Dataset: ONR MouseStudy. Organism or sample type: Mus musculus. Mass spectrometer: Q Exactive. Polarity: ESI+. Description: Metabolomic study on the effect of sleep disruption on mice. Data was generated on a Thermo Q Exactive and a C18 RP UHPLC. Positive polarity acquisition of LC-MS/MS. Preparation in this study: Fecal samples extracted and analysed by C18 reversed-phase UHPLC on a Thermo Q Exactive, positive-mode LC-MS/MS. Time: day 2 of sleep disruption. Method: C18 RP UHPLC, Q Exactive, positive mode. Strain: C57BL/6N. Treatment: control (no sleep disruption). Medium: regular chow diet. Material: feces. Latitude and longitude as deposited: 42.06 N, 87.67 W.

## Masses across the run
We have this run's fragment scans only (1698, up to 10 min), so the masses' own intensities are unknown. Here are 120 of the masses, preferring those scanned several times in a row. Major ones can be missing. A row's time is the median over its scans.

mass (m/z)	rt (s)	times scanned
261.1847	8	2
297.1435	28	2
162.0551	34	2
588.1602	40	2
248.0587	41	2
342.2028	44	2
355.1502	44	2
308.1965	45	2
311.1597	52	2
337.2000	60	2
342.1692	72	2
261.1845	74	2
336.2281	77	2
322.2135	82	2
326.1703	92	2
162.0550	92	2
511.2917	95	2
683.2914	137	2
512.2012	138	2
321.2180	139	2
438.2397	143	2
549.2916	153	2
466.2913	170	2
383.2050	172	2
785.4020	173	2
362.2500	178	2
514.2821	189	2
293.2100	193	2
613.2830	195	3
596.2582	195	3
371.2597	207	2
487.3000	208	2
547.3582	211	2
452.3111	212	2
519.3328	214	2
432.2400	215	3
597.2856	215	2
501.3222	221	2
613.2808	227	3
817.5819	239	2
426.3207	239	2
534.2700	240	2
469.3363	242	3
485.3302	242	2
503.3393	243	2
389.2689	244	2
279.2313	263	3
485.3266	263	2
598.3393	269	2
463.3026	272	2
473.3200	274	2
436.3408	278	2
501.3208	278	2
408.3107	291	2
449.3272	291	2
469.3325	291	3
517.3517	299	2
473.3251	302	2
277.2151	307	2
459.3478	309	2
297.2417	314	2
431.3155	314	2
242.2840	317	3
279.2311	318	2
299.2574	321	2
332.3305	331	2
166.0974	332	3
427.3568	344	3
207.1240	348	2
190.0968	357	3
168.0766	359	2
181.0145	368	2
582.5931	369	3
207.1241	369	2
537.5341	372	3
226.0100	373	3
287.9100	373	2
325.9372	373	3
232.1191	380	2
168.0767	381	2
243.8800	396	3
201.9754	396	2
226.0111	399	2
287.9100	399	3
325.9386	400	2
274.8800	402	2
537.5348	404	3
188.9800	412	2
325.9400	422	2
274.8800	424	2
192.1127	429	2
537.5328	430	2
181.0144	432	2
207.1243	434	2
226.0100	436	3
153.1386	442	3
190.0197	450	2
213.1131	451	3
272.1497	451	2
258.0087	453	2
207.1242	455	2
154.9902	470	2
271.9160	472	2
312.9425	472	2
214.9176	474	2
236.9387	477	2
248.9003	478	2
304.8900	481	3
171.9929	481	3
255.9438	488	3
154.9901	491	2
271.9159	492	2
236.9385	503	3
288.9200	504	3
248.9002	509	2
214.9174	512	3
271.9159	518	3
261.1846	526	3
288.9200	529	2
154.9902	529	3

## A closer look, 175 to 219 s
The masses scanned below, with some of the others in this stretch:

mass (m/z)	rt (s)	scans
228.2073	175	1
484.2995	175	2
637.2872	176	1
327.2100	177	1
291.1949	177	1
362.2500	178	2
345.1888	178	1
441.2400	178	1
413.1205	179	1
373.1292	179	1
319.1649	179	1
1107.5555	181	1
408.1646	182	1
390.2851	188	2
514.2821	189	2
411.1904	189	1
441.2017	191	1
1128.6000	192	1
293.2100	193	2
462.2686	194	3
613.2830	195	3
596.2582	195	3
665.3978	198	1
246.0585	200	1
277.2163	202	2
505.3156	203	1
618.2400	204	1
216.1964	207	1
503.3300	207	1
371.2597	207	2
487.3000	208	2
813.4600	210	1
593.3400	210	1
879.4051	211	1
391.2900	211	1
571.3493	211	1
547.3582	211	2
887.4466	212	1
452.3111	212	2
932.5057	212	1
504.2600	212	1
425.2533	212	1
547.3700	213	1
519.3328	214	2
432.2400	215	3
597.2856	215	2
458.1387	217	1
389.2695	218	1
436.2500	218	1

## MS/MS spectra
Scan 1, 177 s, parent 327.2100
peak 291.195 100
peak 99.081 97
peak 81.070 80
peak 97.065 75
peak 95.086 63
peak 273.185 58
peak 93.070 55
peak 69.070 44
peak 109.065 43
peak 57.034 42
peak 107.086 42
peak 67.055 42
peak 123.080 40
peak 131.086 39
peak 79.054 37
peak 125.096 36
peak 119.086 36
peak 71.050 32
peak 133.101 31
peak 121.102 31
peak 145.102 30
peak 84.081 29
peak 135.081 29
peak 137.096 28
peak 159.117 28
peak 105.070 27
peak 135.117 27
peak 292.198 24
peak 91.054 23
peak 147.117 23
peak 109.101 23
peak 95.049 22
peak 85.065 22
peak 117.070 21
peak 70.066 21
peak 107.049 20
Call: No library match. Formula: undetermined. Small ions: 159.117 C12H15+, 147.117 C11H15+, 145.102 C11H13+, 135.117 C10H15+, 133.101 C10H13+, 131.086 C10H11+, 121.102 C9H13+, 119.086 C9H11+, 117.070 C9H9+, 109.101 C8H13+, 107.086 C8H11+, 105.070 C8H9+, 95.086 C7H11+, 93.070 C7H9+, 91.054 C7H7+, 84.081 C5H10N+, 81.070 C6H9+, 79.054 C6H7+, 71.050 C4H7O+, 70.066 C4H8N+, 69.070 C5H9+, 67.055 C5H7+, 57.034 C3H5O+. Often a marker: 91.054 (benzyl or tropylium), 84.081 (lysine or pipecolate immonium), 70.066 (proline immonium); isomers are possible.

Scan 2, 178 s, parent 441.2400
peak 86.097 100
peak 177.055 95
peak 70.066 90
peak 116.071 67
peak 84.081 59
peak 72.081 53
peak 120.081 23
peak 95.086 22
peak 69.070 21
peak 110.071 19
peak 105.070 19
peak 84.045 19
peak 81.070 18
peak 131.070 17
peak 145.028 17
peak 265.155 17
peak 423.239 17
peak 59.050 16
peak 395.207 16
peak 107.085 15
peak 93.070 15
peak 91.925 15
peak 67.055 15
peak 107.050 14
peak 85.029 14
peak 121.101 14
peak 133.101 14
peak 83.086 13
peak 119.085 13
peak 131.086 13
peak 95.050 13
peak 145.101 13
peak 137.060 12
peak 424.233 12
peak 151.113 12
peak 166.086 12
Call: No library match. Formula: undetermined. Small ions: 151.113 C10H15O+, 145.101 C11H13+, 133.101 C10H13+, 131.086 C10H11+, 121.101 C9H13+, 120.081 C8H10N+, 119.085 C9H11+, 116.071 C5H10NO2+, 107.085 C8H11+, 105.070 C8H9+, 95.086 C7H11+, 95.050 C6H7O+, 93.070 C7H9+, 86.097 C5H12N+, 85.029 C4H5O2+, 84.081 C5H10N+, 84.045 C4H6NO+, 83.086 C6H11+, 81.070 C6H9+, 72.081 C4H10N+, 70.066 C4H8N+, 69.070 C5H9+, 67.055 C5H7+, 59.050 C3H7O+. Often a marker: 120.081 (phenylalanine immonium), 86.097 (leucine or isoleucine immonium), 84.081 (lysine or pipecolate immonium); isomers are possible.

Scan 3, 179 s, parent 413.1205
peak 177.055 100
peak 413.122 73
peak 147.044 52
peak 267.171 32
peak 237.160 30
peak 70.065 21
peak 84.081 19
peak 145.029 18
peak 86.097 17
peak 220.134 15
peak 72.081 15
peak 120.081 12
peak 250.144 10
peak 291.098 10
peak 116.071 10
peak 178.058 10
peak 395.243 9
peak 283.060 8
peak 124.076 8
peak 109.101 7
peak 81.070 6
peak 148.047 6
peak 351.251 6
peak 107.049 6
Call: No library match. Formula: undetermined. Small ions: 120.081 C8H10N+, 116.071 C5H10NO2+, 109.101 C8H13+, 86.097 C5H12N+, 84.081 C5H10N+, 81.070 C6H9+, 72.081 C4H10N+, 70.065 C4H8N+. Often a marker: 86.097 (leucine or isoleucine immonium), 84.081 (lysine or pipecolate immonium), 70.065 (proline immonium); isomers are possible.

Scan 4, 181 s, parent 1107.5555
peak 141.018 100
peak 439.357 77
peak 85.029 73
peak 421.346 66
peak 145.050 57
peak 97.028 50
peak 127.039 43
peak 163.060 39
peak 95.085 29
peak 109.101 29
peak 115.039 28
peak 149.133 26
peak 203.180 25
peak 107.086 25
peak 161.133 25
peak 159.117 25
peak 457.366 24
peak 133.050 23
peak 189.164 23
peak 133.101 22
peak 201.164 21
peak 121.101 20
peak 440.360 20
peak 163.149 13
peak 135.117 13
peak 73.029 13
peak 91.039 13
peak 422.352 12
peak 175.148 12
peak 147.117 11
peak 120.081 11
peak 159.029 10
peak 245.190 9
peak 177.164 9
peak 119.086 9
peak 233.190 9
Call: [M+H]+ of C53H86O24; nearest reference C1(CO)OC(OC2C(OC3CCC4(C)C(CCC5(C)C4CC=C4C6CC(C)(C)C(O)C(OC7OCC(O)C(OC8OC(CO)C(O)C(O)C8O)C7O)C6(C)CCC45C)C3(C)CO)OC(C(=O)O)C(O)C2O)C(O)C(O)C1O, or a close isomer.
Fragment ions:
85.029 = C4H5O2+
91.039 = C3H7O3+
95.085 = C7H11+
97.028 = C5H5O2+
109.101 = C8H13+
115.039 = C5H7O3+
121.101 = C9H13+
127.039 = C6H7O3+
133.101 = C10H13+
135.117 = C10H15+
141.018 = C6H5O4+
145.050 = C6H9O4+
147.117 = C11H15+
149.133 = C11H17+
159.029 = C6H7O5+
159.117 = C12H15+
161.133 = C12H17+
163.060 = C6H11O5+
163.149 = C12H19+
175.148 = C13H19+
177.164 = C13H21+
189.164 = C14H21+
201.164 = C15H21+
203.180 = C15H23+
421.346 = C30H45O+
439.357 = C30H47O2+
457.366 = C30H49O3+

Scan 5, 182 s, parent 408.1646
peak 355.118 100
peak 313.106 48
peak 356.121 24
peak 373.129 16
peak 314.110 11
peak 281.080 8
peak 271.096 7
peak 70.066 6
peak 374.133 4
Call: [M+NH4]+ of C20H22O8; best candidate, uncertain: COc1cc(CCC(=O)O)cc(-c2cc(CCC(=O)O)cc(OC)c2O)c1O. Likely class: Phenylpropanoic acids.
Fragment ions:
271.096 = C16H15O4+
281.080 = C17H13O4+
313.106 = C18H17O5+
355.118 = C20H19O6+
373.129 = C20H21O7+
Chance of each structure for C20H22O8 [M+NH4]+:
COc1cc(CCC(=O)O)cc(-c2cc(CCC(=O)O)cc(OC)c2O)c1O: 0.64
other: 0.36

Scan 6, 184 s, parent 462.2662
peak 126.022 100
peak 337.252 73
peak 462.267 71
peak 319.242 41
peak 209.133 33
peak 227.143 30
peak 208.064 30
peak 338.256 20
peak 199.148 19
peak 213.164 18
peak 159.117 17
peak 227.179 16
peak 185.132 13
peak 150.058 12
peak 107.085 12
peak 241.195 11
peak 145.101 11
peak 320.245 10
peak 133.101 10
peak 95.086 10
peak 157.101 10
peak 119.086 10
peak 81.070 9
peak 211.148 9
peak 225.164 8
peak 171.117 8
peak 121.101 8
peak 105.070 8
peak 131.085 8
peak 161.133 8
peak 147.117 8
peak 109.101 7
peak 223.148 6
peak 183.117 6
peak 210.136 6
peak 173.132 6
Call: Level 3: related to the [M+H-2H2O]+ ion of Taurodeoxycholic acid, CC(CCC(=O)NCCS(=O)(=O)O)C1CCC2C3CCC4CC(O)CCC4(C)C3CC(O)C12C, with -H2 (-2.0157 Da). Ion formula C26H40NO4S+. The link is tentative.
Fragment ions:
105.070 = C8H9+
107.085 = C8H11+
109.101 = C8H13+
119.086 = C9H11+
121.101 = C9H13+
126.022 = C2H8NO3S+
131.085 = C10H11+
133.101 = C10H13+
145.101 = C11H13+
147.117 = C11H15+
157.101 = C12H13+
159.117 = C12H15+
161.133 = C12H17+
171.117 = C13H15+
173.132 = C13H17+
183.117 = C14H15+
185.132 = C14H17+
199.148 = C15H19+
208.064 = C7H14NO4S+
209.133 = C16H17+
211.148 = C16H19+
213.164 = C16H21+
223.148 = C17H19+
225.164 = C17H21+
227.143 = C16H19O+
227.179 = C17H23+
241.195 = C18H25+
319.242 = C24H31+
337.252 = C24H33O+
462.267 = precursor

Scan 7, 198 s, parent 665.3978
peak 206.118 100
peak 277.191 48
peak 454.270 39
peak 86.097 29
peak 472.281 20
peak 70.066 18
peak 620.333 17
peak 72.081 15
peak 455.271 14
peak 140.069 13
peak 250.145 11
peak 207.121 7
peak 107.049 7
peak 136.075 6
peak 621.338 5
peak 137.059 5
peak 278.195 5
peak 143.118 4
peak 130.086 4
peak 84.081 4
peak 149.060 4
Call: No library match. Formula: undetermined. Small ions: 86.097 C5H12N+, 72.081 C4H10N+, 70.066 C4H8N+. Often a marker: 86.097 (leucine or isoleucine immonium), 70.066 (proline immonium); isomers are possible.

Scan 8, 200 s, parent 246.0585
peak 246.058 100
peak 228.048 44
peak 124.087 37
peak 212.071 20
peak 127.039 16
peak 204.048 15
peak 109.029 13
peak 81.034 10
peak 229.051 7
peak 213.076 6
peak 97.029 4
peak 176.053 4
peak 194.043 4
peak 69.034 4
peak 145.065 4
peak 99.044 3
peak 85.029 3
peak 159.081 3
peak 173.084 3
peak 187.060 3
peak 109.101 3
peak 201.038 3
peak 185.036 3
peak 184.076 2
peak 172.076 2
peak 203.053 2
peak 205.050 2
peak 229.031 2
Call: Ion C13H12NO2S+, likely [M+H]+ of C13H11NO2S; structure open.
Fragment ions:
69.034 = C4H5O+
81.034 = C5H5O+
85.029 = C4H5O2+
97.029 = C5H5O2+
99.044 = C5H7O2+
109.029 = C6H5O2+
145.065 = C10H9O+
159.081 = C11H11O+
172.076 = C11H10NO+
176.053 = C10H10NS+
184.076 = C12H10NO+
201.038 = C12H9OS+
203.053 = C12H11OS+
204.048 = C11H10NOS+
212.071 = C13H10NO2+
228.048 = C13H10NOS+
229.031 = C13H9O2S+
246.058 = precursor

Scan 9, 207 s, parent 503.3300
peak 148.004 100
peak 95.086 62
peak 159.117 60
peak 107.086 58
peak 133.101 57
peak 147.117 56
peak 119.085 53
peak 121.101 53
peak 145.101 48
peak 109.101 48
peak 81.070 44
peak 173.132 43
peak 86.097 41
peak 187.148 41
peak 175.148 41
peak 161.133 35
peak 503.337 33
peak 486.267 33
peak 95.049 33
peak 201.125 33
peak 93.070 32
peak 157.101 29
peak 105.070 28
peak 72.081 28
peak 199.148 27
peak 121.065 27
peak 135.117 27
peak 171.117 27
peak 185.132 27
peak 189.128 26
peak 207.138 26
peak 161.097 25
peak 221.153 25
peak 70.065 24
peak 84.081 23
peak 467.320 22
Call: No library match. Tentative formulas, best first: C29H47N2O3S+, score 0.15. Small ions: 173.132 C13H17+, 171.117 C13H15+, 161.133 C12H17+, 159.117 C12H15+, 157.101 C12H13+, 147.117 C11H15+, 145.101 C11H13+, 135.117 C10H15+, 133.101 C10H13+, 121.101 C9H13+, 119.085 C9H11+, 109.101 C8H13+, 107.086 C8H11+, 105.070 C8H9+, 95.086 C7H11+, 93.070 C7H9+, 86.097 C5H12N+, 84.081 C5H10N+, 81.070 C6H9+, 72.081 C4H10N+, 70.065 C4H8N+. Often a marker: 86.097 (leucine or isoleucine immonium), 84.081 (lysine or pipecolate immonium), 70.065 (proline immonium); isomers are possible.

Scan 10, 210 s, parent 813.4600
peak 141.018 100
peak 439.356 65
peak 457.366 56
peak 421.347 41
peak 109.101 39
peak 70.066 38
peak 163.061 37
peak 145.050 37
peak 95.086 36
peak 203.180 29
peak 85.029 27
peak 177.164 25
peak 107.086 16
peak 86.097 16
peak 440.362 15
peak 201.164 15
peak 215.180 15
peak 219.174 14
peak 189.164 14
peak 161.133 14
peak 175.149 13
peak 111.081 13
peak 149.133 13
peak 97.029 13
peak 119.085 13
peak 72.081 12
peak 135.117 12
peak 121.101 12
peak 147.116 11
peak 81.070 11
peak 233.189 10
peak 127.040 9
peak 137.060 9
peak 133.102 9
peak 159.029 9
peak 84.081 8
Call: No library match. Formula: undetermined. Small ions: 161.133 C12H17+, 149.133 C11H17+, 135.117 C10H15+, 133.102 C10H13+, 127.040 C6H7O3+, 121.101 C9H13+, 119.085 C9H11+, 109.101 C8H13+, 107.086 C8H11+, 95.086 C7H11+, 86.097 C5H12N+, 85.029 C4H5O2+, 84.081 C5H10N+, 81.070 C6H9+, 72.081 C4H10N+, 70.066 C4H8N+. Often a marker: 86.097 (leucine or isoleucine immonium), 70.066 (proline immonium); isomers are possible.

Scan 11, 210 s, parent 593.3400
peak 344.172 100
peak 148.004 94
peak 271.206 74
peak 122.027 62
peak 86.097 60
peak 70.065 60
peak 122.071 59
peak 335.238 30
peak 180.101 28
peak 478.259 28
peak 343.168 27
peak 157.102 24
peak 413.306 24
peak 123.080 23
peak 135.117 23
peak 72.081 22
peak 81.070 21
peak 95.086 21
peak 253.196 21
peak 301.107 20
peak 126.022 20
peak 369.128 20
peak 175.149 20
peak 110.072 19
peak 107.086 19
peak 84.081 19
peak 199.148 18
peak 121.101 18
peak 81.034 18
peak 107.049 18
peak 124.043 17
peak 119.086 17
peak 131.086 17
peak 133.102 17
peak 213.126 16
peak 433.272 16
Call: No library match. Formula: undetermined. Small ions: 157.102 C12H13+, 135.117 C10H15+, 133.102 C10H13+, 131.086 C10H11+, 121.101 C9H13+, 119.086 C9H11+, 107.086 C8H11+, 95.086 C7H11+, 86.097 C5H12N+, 84.081 C5H10N+, 81.070 C6H9+, 81.034 C5H5O+, 72.081 C4H10N+, 70.065 C4H8N+. Often a marker: 86.097 (leucine or isoleucine immonium), 84.081 (lysine or pipecolate immonium), 70.065 (proline immonium); isomers are possible.

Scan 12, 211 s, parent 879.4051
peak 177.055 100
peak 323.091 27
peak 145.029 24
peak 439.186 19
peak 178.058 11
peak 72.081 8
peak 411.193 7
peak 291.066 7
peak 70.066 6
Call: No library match. Formula: undetermined. Small ions: 72.081 C4H10N+, 70.066 C4H8N+.

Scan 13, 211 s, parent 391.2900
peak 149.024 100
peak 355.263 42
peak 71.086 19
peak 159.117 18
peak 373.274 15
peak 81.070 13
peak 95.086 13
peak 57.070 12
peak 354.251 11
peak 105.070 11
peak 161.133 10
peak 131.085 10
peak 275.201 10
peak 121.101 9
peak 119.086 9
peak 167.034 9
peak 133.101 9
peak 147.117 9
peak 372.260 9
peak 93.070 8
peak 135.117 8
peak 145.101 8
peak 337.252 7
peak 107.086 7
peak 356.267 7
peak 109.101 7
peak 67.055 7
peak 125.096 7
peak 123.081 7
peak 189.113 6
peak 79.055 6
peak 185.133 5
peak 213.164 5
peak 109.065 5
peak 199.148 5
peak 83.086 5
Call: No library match. Formula: undetermined. Small ions: 161.133 C12H17+, 159.117 C12H15+, 147.117 C11H15+, 145.101 C11H13+, 135.117 C10H15+, 133.101 C10H13+, 131.085 C10H11+, 121.101 C9H13+, 119.086 C9H11+, 109.101 C8H13+, 107.086 C8H11+, 105.070 C8H9+, 95.086 C7H11+, 93.070 C7H9+, 81.070 C6H9+, 79.055 C6H7+, 71.086 C5H11+, 67.055 C5H7+, 57.070 C4H9+.

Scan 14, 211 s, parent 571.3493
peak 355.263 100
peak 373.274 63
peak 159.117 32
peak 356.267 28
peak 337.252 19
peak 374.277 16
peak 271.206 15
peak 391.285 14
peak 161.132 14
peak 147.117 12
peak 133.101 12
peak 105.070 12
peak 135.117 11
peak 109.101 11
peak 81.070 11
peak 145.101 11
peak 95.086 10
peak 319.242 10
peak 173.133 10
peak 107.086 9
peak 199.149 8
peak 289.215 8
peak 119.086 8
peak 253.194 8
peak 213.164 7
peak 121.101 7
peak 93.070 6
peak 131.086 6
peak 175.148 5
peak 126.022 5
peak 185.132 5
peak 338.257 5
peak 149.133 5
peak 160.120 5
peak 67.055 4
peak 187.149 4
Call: Ion C30H51O10+, likely [M+H]+ of C30H50O10; structure open.
Fragment ions:
67.055 = C5H7+
81.070 = C6H9+
93.070 = C7H9+
95.086 = C7H11+
105.070 = C8H9+
107.086 = C8H11+
109.101 = C8H13+
119.086 = C9H11+
121.101 = C9H13+
131.086 = C10H11+
133.101 = C10H13+
135.117 = C10H15+
145.101 = C11H13+
147.117 = C11H15+
149.133 = C11H17+
159.117 = C12H15+
161.132 = C12H17+
173.133 = C13H17+
175.148 = C13H19+
185.132 = C14H17+
187.149 = C14H19+
199.149 = C15H19+
213.164 = C16H21+
253.194 = C19H25+
271.206 = C19H27O+
289.215 = C19H29O2+
373.274 = C24H37O3+
391.285 = C24H39O4+
Chance of each structure for C30H50O10 [M+H]+:
CC(CCC(=O)O)C1CCC2C3C(O)C(O)C4CC(OC5OC(CO)C(O)C(O)C5O)CCC4(C)C3CCC12C: 0.11
CC(CCC(=O)O)C1CCC2C3C(O)C(OC4OC(CO)C(O)C(O)C4O)C4CC(O)CCC4(C)C3CCC12C (in silico): 0.08
other: 0.81

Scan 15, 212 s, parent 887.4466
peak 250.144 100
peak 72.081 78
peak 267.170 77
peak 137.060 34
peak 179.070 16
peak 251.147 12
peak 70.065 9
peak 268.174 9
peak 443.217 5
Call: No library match. Formula: undetermined. Small ions: 72.081 C4H10N+, 70.065 C4H8N+.

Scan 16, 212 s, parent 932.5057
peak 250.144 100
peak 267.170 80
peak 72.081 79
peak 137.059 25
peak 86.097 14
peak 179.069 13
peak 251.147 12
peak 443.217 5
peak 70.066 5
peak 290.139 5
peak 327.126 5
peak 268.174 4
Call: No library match. Formula: undetermined. Small ions: 86.097 C5H12N+, 72.081 C4H10N+.

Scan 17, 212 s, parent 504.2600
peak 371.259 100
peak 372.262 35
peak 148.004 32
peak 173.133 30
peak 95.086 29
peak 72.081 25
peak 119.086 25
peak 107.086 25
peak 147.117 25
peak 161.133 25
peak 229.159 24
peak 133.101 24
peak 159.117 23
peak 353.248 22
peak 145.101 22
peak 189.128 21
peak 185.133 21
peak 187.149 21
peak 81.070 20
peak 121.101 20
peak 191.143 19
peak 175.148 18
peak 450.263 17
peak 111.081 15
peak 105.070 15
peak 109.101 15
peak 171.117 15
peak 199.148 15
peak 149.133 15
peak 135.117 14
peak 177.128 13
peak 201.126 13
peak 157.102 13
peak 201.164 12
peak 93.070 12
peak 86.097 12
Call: The ion is C24H42NO8S+. Likely class: Steroids and steroid derivatives.
Fragment ions:
81.070 = C6H9+
93.070 = C7H9+
95.086 = C7H11+
105.070 = C8H9+
107.086 = C8H11+
109.101 = C8H13+
111.081 = C7H11O+
119.086 = C9H11+
121.101 = C9H13+
133.101 = C10H13+
135.117 = C10H15+
145.101 = C11H13+
147.117 = C11H15+
149.133 = C11H17+
157.102 = C12H13+
159.117 = C12H15+
161.133 = C12H17+
171.117 = C13H15+
173.133 = C13H17+
175.148 = C13H19+
177.128 = C12H17O+
185.133 = C14H17+
187.149 = C14H19+
189.128 = C13H17O+
191.143 = C13H19O+
199.148 = C15H19+
201.164 = C15H21+
229.159 = C16H21O+

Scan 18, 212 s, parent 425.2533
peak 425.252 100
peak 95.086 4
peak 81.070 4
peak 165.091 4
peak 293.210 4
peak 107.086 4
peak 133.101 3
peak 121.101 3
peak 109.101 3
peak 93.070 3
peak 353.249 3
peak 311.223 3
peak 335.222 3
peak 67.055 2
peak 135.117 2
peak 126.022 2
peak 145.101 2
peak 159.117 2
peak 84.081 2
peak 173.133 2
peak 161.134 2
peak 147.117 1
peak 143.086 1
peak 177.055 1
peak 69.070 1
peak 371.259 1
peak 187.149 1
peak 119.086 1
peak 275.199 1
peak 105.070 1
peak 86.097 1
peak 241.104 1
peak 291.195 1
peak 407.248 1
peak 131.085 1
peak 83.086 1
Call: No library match. Formula: undetermined. Neutral losses: C5H8O4 to 293.210. Small ions: 173.133 C13H17+, 159.117 C12H15+, 147.117 C11H15+, 145.101 C11H13+, 143.086 C11H11+, 135.117 C10H15+, 133.101 C10H13+, 131.085 C10H11+, 121.101 C9H13+, 119.086 C9H11+, 109.101 C8H13+, 107.086 C8H11+, 105.070 C8H9+, 95.086 C7H11+, 93.070 C7H9+, 86.097 C5H12N+, 84.081 C5H10N+, 83.086 C6H11+, 81.070 C6H9+, 69.070 C5H9+, 67.055 C5H7+. Often a marker: 86.097 (leucine or isoleucine immonium), 84.081 (lysine or pipecolate immonium); isomers are possible.

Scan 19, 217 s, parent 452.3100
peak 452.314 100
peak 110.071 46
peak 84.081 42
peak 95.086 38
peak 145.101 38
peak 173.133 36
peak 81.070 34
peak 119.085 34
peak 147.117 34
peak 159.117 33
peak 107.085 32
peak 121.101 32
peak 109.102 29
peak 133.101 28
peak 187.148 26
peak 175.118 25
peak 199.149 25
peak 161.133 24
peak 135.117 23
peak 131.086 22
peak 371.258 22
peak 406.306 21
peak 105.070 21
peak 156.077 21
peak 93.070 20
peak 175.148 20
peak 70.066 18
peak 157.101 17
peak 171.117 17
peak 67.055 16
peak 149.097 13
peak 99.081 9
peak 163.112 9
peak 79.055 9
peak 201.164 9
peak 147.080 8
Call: Ion C24H42N3O5+, likely [M+H]+ of C24H41N3O5; structure open.
Fragment ions:
67.055 = C5H7+
70.066 = C4H8N+
79.055 = C6H7+
81.070 = C6H9+
84.081 = C5H10N+
93.070 = C7H9+
95.086 = C7H11+
99.081 = C6H11O+
105.070 = C8H9+
107.085 = C8H11+
109.102 = C8H13+
110.071 = C5H8N3+
119.085 = C9H11+
121.101 = C9H13+
131.086 = C10H11+
133.101 = C10H13+
135.117 = C10H15+
145.101 = C11H13+
147.080 = C10H11O+
147.117 = C11H15+
156.077 = C6H10N3O2+
157.101 = C12H13+
159.117 = C12H15+
161.133 = C12H17+
163.112 = C11H15O+
171.117 = C13H15+
173.133 = C13H17+
175.148 = C13H19+
187.148 = C14H19+
199.149 = C15H19+
201.164 = C15H21+
406.306 = C23H40N3O3+
452.314 = precursor
Chance of each structure for C24H41N3O5 [M+H]+:
O=C(O)CCCCCCCCCCCCCCCCC(=O)NC(Cc1cnc[nH]1)C(=O)O (in silico): 0.21
other: 0.79

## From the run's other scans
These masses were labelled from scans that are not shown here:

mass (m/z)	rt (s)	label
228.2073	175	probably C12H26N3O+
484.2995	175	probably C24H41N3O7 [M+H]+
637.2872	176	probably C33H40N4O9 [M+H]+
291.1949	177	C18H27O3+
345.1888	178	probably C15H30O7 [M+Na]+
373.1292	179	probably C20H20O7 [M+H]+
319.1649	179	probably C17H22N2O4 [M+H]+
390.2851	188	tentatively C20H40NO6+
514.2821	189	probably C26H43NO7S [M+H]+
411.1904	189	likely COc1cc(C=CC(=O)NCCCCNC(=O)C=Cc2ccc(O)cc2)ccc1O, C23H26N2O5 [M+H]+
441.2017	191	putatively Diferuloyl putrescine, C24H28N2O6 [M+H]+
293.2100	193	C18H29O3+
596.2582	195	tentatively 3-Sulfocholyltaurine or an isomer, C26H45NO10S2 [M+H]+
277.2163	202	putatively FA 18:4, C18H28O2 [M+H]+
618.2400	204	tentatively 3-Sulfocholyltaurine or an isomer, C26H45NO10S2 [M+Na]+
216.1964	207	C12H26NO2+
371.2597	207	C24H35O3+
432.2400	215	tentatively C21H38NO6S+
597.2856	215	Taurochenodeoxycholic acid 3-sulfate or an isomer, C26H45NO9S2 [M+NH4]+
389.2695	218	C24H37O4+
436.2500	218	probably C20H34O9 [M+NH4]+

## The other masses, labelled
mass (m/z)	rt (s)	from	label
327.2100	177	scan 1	not assigned
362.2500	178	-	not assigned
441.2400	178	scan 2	not assigned
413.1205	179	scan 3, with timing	probably [M+Na]+ of the molecule that gives 408.1646 (C20H22O8)
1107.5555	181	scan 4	tentatively CC1(C)CC2C3=CCC4C5(C)CCC(OC6OC(C(=O)O)C(O)C(O)C6OC6OC(CO)C(O)C(O)C6O)C(C)(CO)C5CCC4(C)C3(C)CCC2(C)C(OC2OCC(O)C(OC3OC(CO)C(O)C(O)C3O)C2O)C1O or an isomer, C53H86O24 [M+H]+
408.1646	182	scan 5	tentatively COc1cc(CCC(=O)O)cc(-c2cc(CCC(=O)O)cc(OC)c2O)c1O, C20H22O8 [M+NH4]+
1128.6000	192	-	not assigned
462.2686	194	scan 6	C26H40NO4S+
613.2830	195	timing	probably [M+NH4]+ of the molecule that gives 596.2582 (tentatively 3-Sulfocholyltaurine or an isomer)
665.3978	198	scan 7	not assigned
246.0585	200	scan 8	probably C13H11NO2S [M+H]+
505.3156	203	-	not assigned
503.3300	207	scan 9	not assigned
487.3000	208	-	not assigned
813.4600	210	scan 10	not assigned
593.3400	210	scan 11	not assigned
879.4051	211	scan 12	not assigned
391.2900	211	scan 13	not assigned
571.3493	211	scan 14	probably C30H50O10 [M+H]+
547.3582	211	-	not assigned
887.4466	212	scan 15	not assigned
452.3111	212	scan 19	probably C24H41N3O5 [M+H]+
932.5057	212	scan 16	not assigned
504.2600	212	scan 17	C24H42NO8S+
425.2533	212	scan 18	not assigned
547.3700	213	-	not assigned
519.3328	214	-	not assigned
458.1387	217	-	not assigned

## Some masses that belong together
- At 182 s, 2 masses probably come from one molecule, tentatively COc1cc(CCC(=O)O)cc(-c2cc(CCC(=O)O)cc(OC)c2O)c1O (C20H22O8): 408.1646 [M+NH4]+ and 413.1205 [M+Na]+.
- At 195 s, 2 masses probably come from one molecule, tentatively 3-Sulfocholyltaurine or an isomer (C26H45NO10S2): 596.2582 [M+H]+ and 613.2830 [M+NH4]+.